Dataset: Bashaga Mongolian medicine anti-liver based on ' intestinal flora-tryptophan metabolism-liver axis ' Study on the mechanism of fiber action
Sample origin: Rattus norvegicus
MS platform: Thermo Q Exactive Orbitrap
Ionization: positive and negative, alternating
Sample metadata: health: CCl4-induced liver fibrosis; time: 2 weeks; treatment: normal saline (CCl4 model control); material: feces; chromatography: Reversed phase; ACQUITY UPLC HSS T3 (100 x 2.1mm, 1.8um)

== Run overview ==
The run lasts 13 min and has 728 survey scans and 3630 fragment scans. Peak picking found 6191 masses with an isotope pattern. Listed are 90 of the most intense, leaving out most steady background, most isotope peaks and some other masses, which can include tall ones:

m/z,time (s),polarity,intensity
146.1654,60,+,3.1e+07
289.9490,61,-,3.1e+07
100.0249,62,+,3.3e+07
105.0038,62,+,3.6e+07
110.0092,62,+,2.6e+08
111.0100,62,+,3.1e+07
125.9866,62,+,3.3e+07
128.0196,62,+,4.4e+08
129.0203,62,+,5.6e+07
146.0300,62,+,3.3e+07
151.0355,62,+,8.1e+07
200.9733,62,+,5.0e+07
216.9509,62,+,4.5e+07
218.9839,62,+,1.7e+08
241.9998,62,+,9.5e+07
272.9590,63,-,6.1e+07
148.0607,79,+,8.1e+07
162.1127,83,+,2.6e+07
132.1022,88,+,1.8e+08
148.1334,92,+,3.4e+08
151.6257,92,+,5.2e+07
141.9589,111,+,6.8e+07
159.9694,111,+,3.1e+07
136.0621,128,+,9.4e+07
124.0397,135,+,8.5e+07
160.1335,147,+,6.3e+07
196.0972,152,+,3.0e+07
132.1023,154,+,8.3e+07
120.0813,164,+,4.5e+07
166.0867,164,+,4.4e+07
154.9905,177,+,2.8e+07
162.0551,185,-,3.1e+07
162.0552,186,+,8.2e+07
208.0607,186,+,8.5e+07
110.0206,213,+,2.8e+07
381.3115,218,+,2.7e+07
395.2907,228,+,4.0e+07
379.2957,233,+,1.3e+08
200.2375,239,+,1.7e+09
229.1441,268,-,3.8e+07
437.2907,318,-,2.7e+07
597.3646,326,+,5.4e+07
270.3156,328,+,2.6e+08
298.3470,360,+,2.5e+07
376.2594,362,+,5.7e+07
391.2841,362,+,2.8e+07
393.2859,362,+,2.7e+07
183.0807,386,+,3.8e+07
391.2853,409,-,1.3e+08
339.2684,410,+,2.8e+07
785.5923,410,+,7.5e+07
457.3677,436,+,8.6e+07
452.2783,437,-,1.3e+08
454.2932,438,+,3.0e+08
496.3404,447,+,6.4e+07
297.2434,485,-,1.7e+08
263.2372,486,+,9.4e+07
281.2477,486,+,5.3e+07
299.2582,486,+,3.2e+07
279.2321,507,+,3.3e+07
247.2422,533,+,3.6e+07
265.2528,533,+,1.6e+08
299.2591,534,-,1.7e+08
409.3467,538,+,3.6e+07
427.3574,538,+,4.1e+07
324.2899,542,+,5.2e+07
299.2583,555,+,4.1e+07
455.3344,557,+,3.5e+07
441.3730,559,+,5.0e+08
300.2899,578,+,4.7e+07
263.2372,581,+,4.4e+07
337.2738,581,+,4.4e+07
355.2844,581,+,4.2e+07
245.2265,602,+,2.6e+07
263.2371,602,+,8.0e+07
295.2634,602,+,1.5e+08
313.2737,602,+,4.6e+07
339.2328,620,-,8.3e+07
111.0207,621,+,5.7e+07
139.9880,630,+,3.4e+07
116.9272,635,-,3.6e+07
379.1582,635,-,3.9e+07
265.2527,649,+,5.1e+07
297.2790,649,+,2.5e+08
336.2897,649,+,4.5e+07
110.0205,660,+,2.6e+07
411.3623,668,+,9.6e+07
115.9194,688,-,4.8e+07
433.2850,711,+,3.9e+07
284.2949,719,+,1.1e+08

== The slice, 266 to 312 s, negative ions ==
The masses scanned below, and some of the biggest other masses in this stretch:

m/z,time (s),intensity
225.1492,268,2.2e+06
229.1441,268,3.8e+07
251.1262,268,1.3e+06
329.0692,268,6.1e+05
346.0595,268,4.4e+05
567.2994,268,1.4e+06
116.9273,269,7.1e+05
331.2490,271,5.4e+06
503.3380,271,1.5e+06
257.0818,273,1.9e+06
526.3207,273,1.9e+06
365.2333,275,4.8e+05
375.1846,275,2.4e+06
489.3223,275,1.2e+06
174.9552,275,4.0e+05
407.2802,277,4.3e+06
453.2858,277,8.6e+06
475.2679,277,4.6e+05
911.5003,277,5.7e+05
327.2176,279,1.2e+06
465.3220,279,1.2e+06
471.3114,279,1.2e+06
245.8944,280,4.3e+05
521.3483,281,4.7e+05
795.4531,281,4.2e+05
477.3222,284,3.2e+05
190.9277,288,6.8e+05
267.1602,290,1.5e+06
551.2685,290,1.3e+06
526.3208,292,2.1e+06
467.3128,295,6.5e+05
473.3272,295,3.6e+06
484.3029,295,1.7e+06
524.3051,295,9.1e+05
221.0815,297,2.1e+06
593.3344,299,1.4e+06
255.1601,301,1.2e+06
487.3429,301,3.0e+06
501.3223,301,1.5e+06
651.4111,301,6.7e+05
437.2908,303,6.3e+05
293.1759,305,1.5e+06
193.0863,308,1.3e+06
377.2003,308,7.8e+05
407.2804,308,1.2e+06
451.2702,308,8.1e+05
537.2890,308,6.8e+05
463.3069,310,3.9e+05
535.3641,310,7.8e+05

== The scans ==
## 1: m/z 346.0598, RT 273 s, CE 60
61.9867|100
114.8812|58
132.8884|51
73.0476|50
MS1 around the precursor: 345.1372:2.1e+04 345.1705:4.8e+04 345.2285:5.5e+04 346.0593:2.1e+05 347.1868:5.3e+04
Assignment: Reads as inorganic or metal-containing ion.

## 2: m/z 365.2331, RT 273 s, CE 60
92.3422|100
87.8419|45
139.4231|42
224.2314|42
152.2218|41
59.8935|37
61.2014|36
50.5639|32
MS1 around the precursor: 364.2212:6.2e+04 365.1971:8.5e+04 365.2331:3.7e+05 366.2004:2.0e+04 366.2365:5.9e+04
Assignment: Ion formula probably C21H33O5-. This scan alone may not settle the call. Some main peaks are unassigned, so the spectrum may be mixed.

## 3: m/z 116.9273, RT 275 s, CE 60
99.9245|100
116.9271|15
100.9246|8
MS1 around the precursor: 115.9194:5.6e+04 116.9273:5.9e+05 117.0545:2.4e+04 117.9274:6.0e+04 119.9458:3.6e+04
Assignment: Reads as inorganic or metal-containing ion. This scan alone may not settle the call.

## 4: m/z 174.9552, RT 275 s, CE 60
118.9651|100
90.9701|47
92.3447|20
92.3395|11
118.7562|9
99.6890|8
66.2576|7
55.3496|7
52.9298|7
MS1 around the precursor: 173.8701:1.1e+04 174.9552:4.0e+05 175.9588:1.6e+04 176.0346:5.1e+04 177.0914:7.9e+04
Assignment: Reads as inorganic or metal-containing ion. This scan alone may not settle the call.

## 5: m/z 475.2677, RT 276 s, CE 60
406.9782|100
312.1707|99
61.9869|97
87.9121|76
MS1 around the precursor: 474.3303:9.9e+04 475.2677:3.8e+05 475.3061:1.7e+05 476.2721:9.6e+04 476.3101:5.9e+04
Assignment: Ion formula probably C25H40NaO7-. Another ion of the same compound would help confirm this. Some main peaks are unassigned, so the spectrum may be mixed.

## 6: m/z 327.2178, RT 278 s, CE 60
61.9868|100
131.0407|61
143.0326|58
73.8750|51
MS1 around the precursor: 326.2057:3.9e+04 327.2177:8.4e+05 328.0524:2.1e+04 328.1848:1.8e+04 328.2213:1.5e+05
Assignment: Ion formula probably C18H31O5-. Some main peaks are unassigned, so the spectrum may be mixed.

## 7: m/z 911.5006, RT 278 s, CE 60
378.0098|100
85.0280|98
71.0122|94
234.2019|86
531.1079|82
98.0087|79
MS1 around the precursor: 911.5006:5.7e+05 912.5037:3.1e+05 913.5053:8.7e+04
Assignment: Ion formula probably C47H75O17-. This scan alone may not settle the call. Some main peaks are unassigned, so the spectrum may be mixed.

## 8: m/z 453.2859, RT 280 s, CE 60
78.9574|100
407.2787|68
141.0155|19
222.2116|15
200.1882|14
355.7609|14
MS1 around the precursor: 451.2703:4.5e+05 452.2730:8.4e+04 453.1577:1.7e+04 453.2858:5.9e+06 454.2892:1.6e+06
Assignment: Ion formula C25H41O7-; adduct and structure open. Some main peaks are unassigned, so the spectrum may be mixed.

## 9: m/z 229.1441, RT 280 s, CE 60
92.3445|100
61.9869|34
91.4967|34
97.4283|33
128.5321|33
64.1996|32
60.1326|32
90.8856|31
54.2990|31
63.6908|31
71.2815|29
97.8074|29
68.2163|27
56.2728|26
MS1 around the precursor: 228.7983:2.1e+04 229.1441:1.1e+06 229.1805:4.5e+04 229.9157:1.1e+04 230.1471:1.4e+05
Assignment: Ion formula probably C12H21O4-. This scan alone may not settle the call. Some main peaks are unassigned, so the spectrum may be mixed.

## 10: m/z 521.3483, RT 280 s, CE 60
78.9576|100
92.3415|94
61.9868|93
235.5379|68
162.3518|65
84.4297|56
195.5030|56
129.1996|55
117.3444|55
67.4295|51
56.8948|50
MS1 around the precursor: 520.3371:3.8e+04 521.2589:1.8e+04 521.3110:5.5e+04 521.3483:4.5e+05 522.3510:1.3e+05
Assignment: Ion formula probably C30H49O7-. Another ion of the same compound would help confirm this. Some main peaks are unassigned, so the spectrum may be mixed.

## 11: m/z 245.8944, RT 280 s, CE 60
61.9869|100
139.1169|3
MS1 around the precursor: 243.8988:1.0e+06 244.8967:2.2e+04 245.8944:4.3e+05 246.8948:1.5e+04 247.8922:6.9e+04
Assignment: Reads as inorganic or metal-containing ion.

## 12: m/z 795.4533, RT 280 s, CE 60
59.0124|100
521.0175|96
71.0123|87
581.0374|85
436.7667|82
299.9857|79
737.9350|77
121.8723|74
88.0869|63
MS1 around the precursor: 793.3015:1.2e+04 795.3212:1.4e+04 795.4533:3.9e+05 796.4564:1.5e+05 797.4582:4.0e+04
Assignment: Ion formula probably C42H67O14-. Some main peaks are unassigned, so the spectrum may be mixed.

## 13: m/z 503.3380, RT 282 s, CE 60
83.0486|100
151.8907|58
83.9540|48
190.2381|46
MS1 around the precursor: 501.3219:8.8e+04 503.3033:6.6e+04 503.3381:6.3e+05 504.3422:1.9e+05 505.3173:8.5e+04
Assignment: Ion formula probably C30H47O6-. Some main peaks are unassigned, so the spectrum may be mixed.

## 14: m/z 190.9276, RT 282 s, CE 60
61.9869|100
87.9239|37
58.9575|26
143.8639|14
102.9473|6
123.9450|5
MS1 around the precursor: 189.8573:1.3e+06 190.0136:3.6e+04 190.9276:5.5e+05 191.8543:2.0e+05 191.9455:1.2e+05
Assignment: Reads as inorganic or metal-containing ion.

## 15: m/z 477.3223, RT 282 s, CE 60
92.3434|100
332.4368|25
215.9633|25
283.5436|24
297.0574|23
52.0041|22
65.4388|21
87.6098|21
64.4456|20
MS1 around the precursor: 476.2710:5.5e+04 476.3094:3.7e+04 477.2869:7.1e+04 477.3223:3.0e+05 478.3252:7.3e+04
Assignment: Ion formula probably C28H45O6-. Some main peaks are unassigned, so the spectrum may be mixed.

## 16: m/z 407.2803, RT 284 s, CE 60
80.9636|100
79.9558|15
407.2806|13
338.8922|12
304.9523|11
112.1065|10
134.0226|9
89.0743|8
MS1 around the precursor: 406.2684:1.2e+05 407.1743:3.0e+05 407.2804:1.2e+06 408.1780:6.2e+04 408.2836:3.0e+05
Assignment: Comes out with scan 8, and together they fit one molecule, C24H40O5, as [M+HCOO]- there and [M-H]- here. The ion is then C24H39O5-.

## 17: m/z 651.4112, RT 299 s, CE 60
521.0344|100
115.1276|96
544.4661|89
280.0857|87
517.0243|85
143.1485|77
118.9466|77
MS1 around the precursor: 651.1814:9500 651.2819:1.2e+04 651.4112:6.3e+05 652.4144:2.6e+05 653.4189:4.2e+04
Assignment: Ion formula probably C36H59O10-. Some main peaks are unassigned, so the spectrum may be mixed.

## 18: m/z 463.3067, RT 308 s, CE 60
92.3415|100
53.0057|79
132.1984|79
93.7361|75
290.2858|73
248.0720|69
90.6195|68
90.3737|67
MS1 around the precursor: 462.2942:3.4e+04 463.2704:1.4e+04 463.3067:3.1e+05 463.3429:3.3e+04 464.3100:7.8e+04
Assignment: Ion formula probably C27H43O6-. Some main peaks are unassigned, so the spectrum may be mixed.

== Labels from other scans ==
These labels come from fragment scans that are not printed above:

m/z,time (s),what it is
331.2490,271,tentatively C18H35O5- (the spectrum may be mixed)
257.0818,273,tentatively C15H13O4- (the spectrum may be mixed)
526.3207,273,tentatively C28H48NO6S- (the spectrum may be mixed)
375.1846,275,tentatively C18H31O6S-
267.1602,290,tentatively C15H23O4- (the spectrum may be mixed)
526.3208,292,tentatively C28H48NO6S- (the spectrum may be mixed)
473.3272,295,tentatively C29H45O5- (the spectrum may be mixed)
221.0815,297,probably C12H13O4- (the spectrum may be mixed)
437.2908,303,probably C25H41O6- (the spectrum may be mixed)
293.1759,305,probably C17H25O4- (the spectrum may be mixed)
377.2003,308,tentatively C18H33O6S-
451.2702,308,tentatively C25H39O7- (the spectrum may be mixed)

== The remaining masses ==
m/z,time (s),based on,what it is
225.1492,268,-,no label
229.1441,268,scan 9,tentatively C12H21O4- (the spectrum may be mixed)
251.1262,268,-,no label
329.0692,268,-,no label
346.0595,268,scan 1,probably an inorganic or metal-containing ion
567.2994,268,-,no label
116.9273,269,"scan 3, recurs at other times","probably an inorganic or metal-containing ion (perhaps background, or a peak's tail)"
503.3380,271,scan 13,tentatively C30H47O6- (the spectrum may be mixed)
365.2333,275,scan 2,tentatively C21H33O5- (the spectrum may be mixed)
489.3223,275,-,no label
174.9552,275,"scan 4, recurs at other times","probably an inorganic or metal-containing ion (perhaps background, or a peak's tail)"
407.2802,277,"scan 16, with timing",probably [M-H]- of the molecule that gives 453.2858 (C24H40O5)
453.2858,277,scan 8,"probably C25H41O7- (the spectrum may be mixed), which with 407.2802 and 475.2679 fits [M+HCOO]- of C24H40O5"
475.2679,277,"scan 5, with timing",probably [M-H+HCOONa]- of the molecule that gives 453.2858 (C24H40O5)
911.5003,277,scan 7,tentatively C47H75O17- (the spectrum may be mixed)
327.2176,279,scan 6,tentatively C18H31O5- (the spectrum may be mixed)
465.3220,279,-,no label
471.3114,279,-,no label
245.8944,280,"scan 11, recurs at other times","probably an inorganic or metal-containing ion (perhaps background, or a peak's tail)"
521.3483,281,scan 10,tentatively C30H49O7- (the spectrum may be mixed)
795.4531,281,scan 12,tentatively C42H67O14- (the spectrum may be mixed)
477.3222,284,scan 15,tentatively C28H45O6- (the spectrum may be mixed)
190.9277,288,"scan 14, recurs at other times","probably an inorganic or metal-containing ion (perhaps background, or a peak's tail)"
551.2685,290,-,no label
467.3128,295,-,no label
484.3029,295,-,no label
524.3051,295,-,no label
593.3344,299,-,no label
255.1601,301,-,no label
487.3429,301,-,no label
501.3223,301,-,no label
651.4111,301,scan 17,tentatively C36H59O10- (the spectrum may be mixed)
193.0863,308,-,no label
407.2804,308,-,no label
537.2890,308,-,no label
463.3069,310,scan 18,tentatively C27H43O6- (the spectrum may be mixed)
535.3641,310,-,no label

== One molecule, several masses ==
- At 277 s, 3 masses probably come from one molecule, C24H40O5: 453.2858 [M+HCOO]-, 407.2802 [M-H]- and 475.2679 [M-H+HCOONa]-.